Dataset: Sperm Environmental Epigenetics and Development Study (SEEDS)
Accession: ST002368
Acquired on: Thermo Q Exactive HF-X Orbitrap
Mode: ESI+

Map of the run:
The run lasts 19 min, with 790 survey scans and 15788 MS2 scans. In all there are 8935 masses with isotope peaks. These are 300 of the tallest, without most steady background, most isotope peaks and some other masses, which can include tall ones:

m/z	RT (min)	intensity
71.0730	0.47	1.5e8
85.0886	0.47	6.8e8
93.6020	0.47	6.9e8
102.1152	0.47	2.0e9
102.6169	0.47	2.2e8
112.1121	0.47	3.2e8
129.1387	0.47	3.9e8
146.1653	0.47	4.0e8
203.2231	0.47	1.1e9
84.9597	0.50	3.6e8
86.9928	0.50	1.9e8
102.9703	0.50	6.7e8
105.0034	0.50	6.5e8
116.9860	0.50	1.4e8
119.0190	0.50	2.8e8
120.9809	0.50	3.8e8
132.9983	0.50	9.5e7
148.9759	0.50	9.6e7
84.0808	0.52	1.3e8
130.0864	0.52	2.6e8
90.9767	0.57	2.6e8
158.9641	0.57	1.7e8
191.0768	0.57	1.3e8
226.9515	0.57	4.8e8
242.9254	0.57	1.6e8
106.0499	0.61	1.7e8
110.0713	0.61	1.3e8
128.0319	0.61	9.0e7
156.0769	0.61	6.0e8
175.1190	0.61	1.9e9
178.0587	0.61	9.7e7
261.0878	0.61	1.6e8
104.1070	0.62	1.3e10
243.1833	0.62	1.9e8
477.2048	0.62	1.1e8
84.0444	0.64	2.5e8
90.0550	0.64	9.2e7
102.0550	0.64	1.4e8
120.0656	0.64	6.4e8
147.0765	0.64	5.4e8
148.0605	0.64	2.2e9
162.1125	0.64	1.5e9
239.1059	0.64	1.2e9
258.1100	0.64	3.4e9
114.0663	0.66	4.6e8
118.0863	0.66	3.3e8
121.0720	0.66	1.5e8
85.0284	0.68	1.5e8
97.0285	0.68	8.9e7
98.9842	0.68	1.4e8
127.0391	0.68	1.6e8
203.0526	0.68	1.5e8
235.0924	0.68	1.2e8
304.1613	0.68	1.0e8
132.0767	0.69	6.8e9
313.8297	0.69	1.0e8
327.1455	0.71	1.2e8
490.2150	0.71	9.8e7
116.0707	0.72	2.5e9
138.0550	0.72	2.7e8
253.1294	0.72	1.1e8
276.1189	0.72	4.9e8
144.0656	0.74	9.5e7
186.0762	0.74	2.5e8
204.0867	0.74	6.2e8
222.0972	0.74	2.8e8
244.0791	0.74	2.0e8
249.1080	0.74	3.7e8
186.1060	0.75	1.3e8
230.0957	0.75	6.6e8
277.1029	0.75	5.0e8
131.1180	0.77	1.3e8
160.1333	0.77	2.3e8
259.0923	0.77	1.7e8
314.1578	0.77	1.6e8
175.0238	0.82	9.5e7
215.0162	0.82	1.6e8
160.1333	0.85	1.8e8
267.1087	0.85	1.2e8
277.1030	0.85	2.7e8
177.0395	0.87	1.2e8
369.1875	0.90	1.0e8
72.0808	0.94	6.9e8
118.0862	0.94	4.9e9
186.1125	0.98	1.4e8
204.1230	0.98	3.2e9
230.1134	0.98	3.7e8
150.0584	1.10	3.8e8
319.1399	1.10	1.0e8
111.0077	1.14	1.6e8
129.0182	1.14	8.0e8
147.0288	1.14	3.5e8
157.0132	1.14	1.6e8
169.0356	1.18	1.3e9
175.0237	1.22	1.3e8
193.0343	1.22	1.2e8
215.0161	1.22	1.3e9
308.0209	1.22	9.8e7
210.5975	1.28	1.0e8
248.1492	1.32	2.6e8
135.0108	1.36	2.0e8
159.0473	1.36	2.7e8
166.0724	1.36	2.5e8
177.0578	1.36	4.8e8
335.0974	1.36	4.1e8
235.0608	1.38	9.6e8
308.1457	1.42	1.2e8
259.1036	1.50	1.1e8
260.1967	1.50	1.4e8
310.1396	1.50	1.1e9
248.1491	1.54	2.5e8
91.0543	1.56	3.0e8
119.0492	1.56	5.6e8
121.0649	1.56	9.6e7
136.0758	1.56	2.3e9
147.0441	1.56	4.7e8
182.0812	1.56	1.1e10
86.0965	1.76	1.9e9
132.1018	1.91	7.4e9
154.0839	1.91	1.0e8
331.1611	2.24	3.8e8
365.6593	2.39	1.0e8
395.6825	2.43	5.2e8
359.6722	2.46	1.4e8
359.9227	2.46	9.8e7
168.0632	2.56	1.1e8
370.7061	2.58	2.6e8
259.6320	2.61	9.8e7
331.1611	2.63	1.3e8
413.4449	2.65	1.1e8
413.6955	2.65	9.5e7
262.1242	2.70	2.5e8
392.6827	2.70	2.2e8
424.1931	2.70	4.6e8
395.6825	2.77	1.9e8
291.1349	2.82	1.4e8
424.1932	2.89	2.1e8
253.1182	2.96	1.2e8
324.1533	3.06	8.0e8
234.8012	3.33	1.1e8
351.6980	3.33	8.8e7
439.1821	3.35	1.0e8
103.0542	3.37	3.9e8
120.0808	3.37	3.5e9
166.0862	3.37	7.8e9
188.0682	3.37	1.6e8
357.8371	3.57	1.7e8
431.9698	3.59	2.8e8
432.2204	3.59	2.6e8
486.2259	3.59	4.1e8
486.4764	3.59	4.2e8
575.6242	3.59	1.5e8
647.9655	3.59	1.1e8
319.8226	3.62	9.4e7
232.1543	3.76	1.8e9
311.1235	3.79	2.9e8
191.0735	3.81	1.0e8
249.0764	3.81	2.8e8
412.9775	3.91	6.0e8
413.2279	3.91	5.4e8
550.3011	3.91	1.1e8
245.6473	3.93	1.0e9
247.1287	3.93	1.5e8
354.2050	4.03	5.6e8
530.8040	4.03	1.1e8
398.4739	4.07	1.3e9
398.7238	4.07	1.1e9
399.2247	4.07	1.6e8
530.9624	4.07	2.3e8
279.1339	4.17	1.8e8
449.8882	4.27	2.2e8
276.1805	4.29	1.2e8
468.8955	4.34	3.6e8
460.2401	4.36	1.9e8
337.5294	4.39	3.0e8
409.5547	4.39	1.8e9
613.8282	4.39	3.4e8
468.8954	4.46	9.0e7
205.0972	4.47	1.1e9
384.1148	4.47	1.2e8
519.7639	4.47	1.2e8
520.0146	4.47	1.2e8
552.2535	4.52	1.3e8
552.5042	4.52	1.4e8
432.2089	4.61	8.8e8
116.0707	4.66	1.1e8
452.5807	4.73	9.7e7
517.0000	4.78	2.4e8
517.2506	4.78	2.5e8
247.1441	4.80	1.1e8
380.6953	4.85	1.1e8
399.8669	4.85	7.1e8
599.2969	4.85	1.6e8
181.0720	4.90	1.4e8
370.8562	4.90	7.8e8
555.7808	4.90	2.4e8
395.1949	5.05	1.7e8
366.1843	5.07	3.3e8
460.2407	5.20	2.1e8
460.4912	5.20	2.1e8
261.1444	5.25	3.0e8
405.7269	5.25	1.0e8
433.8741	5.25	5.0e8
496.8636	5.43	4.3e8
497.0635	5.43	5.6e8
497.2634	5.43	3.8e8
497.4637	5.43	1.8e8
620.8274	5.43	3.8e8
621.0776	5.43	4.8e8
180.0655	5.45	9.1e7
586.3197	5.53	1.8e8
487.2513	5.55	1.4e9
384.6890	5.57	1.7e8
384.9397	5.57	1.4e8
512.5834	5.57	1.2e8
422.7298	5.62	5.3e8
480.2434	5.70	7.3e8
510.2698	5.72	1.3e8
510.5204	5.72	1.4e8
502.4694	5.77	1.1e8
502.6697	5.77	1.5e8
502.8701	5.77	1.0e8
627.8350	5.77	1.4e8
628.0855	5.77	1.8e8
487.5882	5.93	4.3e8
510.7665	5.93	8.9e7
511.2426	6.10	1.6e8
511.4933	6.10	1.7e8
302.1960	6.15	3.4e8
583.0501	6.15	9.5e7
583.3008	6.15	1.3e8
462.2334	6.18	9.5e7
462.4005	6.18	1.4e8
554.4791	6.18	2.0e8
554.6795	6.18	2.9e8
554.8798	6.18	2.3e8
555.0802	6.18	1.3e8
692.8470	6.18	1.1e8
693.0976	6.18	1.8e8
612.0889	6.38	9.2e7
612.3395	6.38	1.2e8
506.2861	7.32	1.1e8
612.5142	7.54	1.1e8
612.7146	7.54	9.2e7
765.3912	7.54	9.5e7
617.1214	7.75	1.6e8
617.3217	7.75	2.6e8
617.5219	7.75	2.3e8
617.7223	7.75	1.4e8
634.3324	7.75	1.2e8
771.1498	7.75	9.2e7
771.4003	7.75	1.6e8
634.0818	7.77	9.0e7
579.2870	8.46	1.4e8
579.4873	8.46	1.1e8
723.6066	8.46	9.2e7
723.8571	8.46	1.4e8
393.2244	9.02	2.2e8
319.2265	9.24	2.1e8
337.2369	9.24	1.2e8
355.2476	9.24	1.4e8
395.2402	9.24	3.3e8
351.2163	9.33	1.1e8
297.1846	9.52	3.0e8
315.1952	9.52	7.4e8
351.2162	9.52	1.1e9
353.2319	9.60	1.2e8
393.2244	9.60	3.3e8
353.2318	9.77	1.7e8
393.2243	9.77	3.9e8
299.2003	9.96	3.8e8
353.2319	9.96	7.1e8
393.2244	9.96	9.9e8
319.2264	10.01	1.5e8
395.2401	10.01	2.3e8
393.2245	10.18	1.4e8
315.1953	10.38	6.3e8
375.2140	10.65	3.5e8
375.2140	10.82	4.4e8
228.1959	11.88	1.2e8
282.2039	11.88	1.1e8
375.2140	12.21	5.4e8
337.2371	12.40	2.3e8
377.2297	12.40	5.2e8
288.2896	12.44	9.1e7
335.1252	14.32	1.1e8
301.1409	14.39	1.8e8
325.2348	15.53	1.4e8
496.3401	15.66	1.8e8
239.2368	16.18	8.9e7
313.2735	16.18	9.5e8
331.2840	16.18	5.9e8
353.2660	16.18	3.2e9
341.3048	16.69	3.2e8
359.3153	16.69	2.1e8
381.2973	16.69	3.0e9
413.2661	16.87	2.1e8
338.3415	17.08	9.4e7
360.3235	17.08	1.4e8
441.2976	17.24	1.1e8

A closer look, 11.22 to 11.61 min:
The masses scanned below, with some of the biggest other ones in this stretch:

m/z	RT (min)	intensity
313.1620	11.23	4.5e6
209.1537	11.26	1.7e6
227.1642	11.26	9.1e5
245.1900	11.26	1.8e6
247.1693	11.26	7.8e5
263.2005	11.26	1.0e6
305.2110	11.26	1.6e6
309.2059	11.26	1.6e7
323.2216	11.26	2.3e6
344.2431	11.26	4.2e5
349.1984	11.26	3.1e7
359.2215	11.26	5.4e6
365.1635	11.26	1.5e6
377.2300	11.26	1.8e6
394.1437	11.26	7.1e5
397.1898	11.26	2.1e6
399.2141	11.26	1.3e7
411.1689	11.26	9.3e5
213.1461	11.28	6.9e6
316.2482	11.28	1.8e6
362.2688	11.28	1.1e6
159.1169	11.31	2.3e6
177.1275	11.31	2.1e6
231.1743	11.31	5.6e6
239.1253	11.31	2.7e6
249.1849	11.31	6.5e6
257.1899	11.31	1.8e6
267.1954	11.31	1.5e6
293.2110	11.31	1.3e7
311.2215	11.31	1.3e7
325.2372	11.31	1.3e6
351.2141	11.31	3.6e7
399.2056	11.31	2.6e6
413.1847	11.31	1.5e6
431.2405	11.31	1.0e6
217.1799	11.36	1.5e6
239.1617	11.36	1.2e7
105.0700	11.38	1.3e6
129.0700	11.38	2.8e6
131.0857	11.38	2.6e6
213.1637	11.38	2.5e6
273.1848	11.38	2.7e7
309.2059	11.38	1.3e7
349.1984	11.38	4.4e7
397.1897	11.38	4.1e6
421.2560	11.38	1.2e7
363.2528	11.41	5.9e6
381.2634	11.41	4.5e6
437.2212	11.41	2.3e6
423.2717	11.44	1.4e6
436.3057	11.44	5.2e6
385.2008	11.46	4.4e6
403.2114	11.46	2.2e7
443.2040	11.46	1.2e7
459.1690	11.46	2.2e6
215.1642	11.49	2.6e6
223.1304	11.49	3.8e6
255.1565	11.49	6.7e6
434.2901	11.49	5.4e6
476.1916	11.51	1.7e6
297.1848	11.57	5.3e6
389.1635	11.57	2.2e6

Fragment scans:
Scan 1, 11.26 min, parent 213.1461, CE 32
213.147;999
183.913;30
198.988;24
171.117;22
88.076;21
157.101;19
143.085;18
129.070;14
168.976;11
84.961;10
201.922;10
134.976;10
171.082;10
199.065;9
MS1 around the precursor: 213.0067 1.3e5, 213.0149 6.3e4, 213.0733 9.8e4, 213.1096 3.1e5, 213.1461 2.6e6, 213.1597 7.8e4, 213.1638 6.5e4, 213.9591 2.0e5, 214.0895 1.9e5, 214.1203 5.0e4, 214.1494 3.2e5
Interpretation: Unknown.

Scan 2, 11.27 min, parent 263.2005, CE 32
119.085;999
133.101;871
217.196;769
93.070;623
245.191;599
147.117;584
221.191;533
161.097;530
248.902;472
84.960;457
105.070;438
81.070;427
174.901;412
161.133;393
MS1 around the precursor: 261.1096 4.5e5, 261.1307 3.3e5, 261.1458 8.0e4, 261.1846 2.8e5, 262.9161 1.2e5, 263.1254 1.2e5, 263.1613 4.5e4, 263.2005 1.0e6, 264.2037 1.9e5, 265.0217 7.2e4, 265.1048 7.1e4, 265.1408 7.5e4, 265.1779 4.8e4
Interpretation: Neutral losses: H2O to 245.191, C2H2O to 221.191. By mass alone: 161.133 C12H17+, 147.117 C11H15+, 133.101 C10H13+, 119.085 C9H11+, 105.070 C8H9+, 93.070 C7H9+, 81.070 C6H9+.

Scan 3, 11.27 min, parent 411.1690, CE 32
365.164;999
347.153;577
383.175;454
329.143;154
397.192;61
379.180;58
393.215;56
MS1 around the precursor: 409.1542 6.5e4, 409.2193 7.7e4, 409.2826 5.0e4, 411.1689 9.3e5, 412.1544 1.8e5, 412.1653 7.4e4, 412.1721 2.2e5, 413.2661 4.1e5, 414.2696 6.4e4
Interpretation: Neutral losses: CO to 383.175, CH2O2 to 365.164, CH2O2 + H2O to 347.153. Formula candidates: C18H27N4O5S+, score 0.09.

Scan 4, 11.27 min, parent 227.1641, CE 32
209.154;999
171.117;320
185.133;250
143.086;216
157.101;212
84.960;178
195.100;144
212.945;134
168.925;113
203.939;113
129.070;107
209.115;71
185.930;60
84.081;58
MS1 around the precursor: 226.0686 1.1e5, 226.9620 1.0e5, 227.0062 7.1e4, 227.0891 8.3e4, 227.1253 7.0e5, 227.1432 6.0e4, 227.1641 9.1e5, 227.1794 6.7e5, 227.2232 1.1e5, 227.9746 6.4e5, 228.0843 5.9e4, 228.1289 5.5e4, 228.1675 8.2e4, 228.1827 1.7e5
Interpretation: Ion C13H23O3+, likely [M+H]+ of C13H22O3; structure open. The spectrum may be mixed.
Peaks: 209.154 C13H21O2+ (H2O lost); 157.101 C12H13+; 143.086 C11H11+; 129.070 C10H9+

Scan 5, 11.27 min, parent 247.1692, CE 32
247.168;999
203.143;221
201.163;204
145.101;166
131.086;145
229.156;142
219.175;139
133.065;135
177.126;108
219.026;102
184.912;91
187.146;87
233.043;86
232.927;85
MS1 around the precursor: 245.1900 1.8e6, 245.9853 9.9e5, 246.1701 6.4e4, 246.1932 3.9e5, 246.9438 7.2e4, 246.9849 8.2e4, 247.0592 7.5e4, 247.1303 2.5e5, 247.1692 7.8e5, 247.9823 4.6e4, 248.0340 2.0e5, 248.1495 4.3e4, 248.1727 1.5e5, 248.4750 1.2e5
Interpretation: Composition C16H23O2+; not identified further. This scan alone may not settle the call.

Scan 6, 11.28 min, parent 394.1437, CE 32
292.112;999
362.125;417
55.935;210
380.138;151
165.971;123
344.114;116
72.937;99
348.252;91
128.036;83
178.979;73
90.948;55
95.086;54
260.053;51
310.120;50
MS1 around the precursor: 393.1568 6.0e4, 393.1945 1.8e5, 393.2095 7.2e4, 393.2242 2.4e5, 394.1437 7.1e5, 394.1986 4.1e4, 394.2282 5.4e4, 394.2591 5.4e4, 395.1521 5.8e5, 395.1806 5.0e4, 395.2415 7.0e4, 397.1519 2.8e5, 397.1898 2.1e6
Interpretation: Probably not a sample metabolite as such: iron adduct ion, FeC16H33NO4Cl+.

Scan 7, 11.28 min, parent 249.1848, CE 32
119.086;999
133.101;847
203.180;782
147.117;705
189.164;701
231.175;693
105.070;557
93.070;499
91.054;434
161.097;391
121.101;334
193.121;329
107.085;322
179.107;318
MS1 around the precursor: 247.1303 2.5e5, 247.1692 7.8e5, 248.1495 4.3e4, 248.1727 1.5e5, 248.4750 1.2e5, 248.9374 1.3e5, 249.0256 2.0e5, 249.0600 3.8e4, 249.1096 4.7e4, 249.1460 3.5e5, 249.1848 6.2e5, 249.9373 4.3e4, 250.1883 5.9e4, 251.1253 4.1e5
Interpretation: Neutral losses: H2O to 231.175, CH2O2 to 203.180, C4H8 to 193.121, C2H4O2 to 189.164. Formula candidates: C16H25O2+, score 0.97. If C16H25O2+: fragment formulas: 231.175 C16H23O+, 203.180 C15H23+, 189.164 C14H21+, 179.107 C11H15O2+, 161.097 C11H13O+, 147.117 C11H15+, 133.101 C10H13+, 121.101 C9H13+, 119.086 C9H11+, 107.085 C8H11+, 105.070 C8H9+, 93.070 C7H9+, 91.054 C7H7+. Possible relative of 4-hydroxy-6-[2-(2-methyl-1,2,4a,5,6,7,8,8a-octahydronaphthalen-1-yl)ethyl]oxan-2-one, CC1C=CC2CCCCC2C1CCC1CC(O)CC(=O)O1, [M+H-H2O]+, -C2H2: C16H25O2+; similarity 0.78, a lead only. The spectrum may be mixed.

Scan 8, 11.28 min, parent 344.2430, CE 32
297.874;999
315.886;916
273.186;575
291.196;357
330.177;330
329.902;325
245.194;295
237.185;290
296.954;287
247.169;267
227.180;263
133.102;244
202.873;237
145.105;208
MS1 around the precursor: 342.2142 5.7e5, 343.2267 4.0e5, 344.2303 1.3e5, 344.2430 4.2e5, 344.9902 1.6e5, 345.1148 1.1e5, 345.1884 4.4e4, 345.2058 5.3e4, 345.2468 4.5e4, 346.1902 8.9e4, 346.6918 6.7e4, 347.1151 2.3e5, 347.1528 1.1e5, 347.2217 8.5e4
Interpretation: Best ion formula, uncertain: C18H34NO5+. Some main peaks are unassigned, so the spectrum may be mixed.

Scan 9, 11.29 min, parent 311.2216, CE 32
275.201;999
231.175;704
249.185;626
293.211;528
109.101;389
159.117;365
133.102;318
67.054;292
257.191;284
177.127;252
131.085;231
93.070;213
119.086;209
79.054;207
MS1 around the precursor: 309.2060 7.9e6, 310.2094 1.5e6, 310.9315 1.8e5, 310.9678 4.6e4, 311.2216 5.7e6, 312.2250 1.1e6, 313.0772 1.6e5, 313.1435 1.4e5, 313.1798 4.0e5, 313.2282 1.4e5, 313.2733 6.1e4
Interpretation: Composition C18H31O4+; not identified further.
Peaks: 293.211 C18H29O3+ (H2O lost); 275.201 C18H27O2+ (2 H2O lost); 257.191 C18H25O+ (3 H2O lost); 249.185 C16H25O2+ (C2H6O2 lost); 231.175 C16H23O+; 177.127 C12H17O+; 159.117 C12H15+; 133.102 C10H13+; 131.085 C10H11+; 119.086 C9H11+; 109.101 C8H13+; 93.070 C7H9+; 79.054 C6H7+; 67.054 C5H7+

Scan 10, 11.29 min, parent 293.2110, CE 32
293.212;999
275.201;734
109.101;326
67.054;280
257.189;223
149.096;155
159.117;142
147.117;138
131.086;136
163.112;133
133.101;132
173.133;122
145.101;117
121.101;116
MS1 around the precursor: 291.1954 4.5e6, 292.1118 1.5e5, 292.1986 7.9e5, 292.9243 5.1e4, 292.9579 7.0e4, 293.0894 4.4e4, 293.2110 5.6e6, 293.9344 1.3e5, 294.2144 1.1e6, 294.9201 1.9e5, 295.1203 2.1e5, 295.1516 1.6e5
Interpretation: Elutes with scan 9, whose fragments include this mass, so it may be a piece broken off in the ion source. Going by this scan only: Composition C18H29O3+; not identified further.
Peaks: 293.212 precursor; 275.201 C18H27O2+ (H2O lost); 257.189 C18H25O+ (2 H2O lost); 173.133 C13H17+; 163.112 C11H15O+; 159.117 C12H15+; 149.096 C10H13O+; 147.117 C11H15+; 145.101 C11H13+; 133.101 C10H13+; 131.086 C10H11+; 121.101 C9H13+; 109.101 C8H13+; 67.054 C5H7+

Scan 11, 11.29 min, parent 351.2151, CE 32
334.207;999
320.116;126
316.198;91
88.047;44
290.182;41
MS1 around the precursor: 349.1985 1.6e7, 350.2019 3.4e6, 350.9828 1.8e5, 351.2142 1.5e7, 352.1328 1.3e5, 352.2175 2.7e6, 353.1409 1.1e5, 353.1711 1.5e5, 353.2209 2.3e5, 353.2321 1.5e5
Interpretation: Best ion formula, uncertain: C18H32NaO5+. This scan alone may not settle the call. Some main peaks are unassigned, so the spectrum may be mixed.

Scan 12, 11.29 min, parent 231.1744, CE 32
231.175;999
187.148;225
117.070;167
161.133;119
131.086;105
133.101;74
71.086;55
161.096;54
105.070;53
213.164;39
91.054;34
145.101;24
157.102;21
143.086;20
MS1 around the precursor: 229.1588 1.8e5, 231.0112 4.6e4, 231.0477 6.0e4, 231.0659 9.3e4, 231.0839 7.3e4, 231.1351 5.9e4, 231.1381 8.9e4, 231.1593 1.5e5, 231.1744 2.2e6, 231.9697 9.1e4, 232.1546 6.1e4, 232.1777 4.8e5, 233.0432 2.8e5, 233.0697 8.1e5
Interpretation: Elutes with scan 9, whose fragments include this mass, so it may be a piece broken off in the ion source. Going by this scan only: Composition C16H23O+; not identified further.
Peaks: 231.175 precursor; 213.164 C16H21+ (H2O lost); 187.148 C14H19+ (C2H4O lost); 161.133 C12H17+ (C4H6O lost); 161.096 C11H13O+ (C5H10 lost); 157.102 C12H13+ (C4H10O lost); 145.101 C11H13+ (C5H10O lost); 143.086 C11H11+ (C5H12O lost); 133.101 C10H13+ (C6H10O lost); 131.086 C10H11+; 117.070 C9H9+; 105.070 C8H9+; 91.054 C7H7+; 71.086 C5H11+

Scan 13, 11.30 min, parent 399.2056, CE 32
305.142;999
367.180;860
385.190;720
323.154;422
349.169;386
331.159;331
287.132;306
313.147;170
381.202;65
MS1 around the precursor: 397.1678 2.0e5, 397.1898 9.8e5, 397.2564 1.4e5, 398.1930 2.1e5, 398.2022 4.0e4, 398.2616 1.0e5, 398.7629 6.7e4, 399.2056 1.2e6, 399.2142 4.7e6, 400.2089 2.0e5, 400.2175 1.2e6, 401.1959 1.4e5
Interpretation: Neutral losses: CH4O to 367.180. Formula candidates: C17H37O6P2+, score 0.61; C18H31N4O4S+, score 0.39. Top candidate: [M+H]+ of C17H36O6P2. If C17H37O6P2+: fragment formulas: 385.190 C16H35O6P2+, 367.180 C16H33O5P2+, 349.169 C16H31O4P2+, 331.159 C16H29O3P2+, 323.154 C14H29O4P2+, 305.142 C14H27O3P2+. The spectrum may be mixed.

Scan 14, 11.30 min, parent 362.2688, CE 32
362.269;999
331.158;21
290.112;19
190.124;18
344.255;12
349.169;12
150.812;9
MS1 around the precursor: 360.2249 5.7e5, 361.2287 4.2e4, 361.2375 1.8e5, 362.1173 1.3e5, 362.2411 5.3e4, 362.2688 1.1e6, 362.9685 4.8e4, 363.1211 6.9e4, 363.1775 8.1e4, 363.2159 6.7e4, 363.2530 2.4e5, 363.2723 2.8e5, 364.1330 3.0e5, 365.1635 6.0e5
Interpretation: Best ion formula, uncertain: C22H36NO3+.

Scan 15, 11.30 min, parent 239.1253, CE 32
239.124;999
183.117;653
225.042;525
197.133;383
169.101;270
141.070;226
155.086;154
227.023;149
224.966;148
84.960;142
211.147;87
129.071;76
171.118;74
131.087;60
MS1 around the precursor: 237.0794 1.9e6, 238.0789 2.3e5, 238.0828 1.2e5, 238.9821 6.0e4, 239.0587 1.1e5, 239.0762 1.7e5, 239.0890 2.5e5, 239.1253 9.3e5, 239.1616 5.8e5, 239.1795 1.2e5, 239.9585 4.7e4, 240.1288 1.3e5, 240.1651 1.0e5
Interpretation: Likely siloxane background ion. This scan alone may not settle the call. The spectrum may be mixed.

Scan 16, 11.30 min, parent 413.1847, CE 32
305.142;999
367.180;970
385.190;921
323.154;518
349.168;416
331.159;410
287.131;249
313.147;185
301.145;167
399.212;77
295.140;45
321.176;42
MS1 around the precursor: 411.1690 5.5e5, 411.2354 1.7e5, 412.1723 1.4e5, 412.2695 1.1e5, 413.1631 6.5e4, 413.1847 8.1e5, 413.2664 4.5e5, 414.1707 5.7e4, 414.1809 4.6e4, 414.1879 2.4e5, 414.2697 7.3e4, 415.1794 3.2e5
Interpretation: Neutral losses: CO to 385.190, CH2O2 to 367.180, CH2O2 + H2O to 349.168. Formula candidates: C18H29N4O5S+, score 0.18.

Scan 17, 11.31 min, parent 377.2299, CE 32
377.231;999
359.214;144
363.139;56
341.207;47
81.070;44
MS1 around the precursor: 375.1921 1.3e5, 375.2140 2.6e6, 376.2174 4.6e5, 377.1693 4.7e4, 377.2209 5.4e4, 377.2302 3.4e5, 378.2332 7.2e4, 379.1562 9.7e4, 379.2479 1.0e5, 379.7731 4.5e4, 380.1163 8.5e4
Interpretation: Composition C20H34NaO5+; not identified further.

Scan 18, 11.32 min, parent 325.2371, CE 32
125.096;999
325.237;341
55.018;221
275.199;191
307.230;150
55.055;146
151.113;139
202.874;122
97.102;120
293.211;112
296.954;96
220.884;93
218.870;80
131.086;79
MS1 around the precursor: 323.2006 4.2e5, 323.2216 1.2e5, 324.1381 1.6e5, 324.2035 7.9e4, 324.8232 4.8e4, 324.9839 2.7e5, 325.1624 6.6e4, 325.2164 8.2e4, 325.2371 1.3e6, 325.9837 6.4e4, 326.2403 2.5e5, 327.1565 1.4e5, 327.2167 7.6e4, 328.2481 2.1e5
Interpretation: Tentatively the lipid FA 18:3;O2 methyl ester (C19H32O4, [M+H]+).
Peaks: 325.237 precursor; 293.211 C18H29O3+ (CH4O lost); 151.113 C10H15O+; 131.086 C10H11+; 125.096 C8H13O+; 97.102 C7H13+; 55.055 C4H7+; 55.018 C3H3O+

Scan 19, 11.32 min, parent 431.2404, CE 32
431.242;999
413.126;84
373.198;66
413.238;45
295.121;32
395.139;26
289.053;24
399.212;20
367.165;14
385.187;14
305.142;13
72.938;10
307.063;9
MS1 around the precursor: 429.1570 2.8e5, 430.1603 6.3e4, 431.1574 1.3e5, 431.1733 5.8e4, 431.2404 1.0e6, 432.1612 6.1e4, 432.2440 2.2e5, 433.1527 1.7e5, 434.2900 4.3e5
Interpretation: Best ion formula, uncertain: C23H36NaO6+. Another ion of the same compound would help confirm this.

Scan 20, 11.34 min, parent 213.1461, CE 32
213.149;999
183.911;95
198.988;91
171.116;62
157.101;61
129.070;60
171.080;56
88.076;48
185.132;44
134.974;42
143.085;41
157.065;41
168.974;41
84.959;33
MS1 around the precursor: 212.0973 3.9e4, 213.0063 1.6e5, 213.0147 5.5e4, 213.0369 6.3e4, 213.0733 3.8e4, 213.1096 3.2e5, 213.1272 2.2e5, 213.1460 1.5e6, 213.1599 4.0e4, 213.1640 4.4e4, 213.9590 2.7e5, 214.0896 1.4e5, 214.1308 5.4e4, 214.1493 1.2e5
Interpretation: Not annotated.

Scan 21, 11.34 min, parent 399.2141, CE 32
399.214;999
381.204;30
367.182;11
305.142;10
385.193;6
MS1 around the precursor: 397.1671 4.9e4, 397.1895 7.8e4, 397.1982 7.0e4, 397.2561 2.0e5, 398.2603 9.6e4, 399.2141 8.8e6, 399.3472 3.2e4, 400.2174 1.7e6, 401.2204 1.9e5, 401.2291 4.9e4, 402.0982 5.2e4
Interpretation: Ion C22H32NaO5+, likely [M+Na]+ of C22H32O5; structure open.
Possible structures for C22H32O5 [M+Na]+ (probability): 14-epi-14-D4t-NeuroP, CCC=CCC=CCC(O)C=CC1C(=O)CC(O)C1CC=CCCC(=O)O 0.04; 17-hydroxy-E4-neuroprostane, CCC=CCC(O)C=CC1C(O)CC(=O)C1CC=CCC=CCCC(=O)O 0.04; CCC=CCC=CCC1C(=O)CC(O)C1C=CC(O)CC=CCCC(=O)O 0.03; not listed 0.89
Peaks: 399.214 precursor; 381.204 C22H30NaO4+ (H2O lost)

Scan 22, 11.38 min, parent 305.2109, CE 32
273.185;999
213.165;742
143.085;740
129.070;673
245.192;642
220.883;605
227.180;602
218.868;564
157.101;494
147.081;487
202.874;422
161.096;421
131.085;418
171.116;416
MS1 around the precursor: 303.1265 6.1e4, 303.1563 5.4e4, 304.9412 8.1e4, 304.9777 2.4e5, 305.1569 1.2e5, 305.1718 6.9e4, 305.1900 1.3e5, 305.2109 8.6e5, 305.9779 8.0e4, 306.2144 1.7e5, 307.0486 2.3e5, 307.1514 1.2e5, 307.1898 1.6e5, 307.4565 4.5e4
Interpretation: Neutral losses: CH4O to 273.185. Formula candidates: C19H29O3+, score 0.85. If C19H29O3+: assigned ions: 273.185 C18H25O2+, 227.180 C17H23+, 213.165 C16H21+, 171.116 C13H15+, 161.096 C11H13O+, 157.101 C12H13+, 147.081 C10H11O+, 143.085 C11H11+, 131.085 C10H11+, 129.070 C10H9+.

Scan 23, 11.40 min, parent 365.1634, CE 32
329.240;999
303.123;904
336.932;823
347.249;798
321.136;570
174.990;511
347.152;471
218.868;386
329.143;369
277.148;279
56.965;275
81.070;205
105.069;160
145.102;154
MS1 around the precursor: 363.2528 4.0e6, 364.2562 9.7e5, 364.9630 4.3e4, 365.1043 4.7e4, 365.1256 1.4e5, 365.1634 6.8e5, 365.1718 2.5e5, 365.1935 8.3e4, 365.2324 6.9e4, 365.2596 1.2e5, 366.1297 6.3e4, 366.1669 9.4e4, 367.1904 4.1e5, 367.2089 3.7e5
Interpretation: Neutral losses: H2O to 347.152, 2 H2O to 329.143. By mass alone: 105.069 C8H9+, 81.070 C6H9+. The spectrum may be mixed.

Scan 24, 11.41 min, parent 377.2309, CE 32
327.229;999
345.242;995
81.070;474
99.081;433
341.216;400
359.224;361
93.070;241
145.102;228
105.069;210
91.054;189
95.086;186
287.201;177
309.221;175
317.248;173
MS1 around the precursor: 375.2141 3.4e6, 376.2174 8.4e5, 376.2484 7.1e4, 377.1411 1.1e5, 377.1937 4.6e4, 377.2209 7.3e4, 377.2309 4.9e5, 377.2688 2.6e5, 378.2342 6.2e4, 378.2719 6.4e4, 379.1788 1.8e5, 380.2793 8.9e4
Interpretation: By mass alone: 105.069 C8H9+, 99.081 C6H11O+, 95.086 C7H11+, 93.070 C7H9+, 91.054 C7H7+, 81.070 C6H9+. Commonly read as 91.054 (benzyl or tropylium), though other structures fit.

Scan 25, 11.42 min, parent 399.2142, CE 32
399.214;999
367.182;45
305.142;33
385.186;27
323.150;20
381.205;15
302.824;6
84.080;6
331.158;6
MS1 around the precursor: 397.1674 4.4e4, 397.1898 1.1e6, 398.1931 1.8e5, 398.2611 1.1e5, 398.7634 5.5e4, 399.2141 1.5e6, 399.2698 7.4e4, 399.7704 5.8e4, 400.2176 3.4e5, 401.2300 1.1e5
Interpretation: Neutral losses: H2O to 381.205. By mass alone: 84.080 C5H10N+.

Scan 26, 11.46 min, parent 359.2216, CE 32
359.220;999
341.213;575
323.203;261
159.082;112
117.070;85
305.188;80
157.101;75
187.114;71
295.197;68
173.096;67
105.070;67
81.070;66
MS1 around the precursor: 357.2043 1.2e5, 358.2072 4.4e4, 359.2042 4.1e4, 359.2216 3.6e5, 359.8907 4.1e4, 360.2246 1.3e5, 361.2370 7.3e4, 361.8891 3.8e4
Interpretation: Composition C22H31O4+; not identified further.

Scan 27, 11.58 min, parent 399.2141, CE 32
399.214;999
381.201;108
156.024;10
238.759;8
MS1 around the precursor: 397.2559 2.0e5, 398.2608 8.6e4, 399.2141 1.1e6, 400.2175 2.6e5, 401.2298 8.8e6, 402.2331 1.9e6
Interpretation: Composition C22H32NaO5+; not identified further. This scan alone may not settle the call.

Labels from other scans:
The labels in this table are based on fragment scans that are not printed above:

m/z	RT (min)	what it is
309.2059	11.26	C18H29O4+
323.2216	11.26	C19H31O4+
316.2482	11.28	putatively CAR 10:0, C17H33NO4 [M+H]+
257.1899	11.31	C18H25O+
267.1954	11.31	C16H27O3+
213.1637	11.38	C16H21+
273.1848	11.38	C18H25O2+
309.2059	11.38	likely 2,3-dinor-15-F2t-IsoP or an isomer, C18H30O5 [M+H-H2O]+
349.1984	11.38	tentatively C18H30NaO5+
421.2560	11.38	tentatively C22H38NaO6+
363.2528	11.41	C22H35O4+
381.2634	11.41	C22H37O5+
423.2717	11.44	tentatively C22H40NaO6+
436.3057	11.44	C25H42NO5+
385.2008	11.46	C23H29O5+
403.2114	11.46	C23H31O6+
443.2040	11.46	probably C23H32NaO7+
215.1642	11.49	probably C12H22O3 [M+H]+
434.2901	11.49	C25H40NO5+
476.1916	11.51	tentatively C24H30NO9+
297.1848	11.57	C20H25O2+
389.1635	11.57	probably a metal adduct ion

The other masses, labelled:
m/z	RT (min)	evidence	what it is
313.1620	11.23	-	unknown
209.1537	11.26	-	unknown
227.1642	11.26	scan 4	probably C13H22O3 [M+H]+ (the spectrum may be mixed)
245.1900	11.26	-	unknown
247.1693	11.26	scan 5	probably C16H23O2+
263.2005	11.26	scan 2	unknown
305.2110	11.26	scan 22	unknown
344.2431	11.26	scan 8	tentatively C18H34NO5+ (the spectrum may be mixed)
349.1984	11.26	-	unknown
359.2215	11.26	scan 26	probably C22H31O4+
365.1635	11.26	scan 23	unknown
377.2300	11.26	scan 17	probably C20H34NaO5+
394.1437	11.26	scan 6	probably an iron adduct ion
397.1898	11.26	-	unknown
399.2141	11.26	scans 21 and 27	probably C22H32O5 [M+Na]+
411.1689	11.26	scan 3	unknown
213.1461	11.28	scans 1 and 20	unknown
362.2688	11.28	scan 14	tentatively C22H36NO3+
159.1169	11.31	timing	probably an in-source fragment of the molecule that gives 311.2215 (C18H31O4+)
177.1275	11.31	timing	probably an in-source fragment of the molecule that gives 311.2215 (C18H31O4+)
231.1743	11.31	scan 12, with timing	C16H23O+, probably an in-source fragment of the molecule that gives 311.2215 (C18H31O4+)
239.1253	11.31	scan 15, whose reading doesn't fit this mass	unknown
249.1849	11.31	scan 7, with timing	probably an in-source fragment of the molecule that gives 311.2215 (C18H31O4+)
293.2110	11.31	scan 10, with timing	C18H29O3+, probably an in-source fragment of the molecule that gives 311.2215 (C18H31O4+)
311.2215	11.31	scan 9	C18H31O4+
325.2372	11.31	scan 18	tentatively FA 18:3;O2 methyl ester, C19H32O4 [M+H]+
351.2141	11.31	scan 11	tentatively C18H32NaO5+ (the spectrum may be mixed)
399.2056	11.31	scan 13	unknown
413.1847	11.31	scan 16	unknown
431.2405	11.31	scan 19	tentatively C23H36NaO6+
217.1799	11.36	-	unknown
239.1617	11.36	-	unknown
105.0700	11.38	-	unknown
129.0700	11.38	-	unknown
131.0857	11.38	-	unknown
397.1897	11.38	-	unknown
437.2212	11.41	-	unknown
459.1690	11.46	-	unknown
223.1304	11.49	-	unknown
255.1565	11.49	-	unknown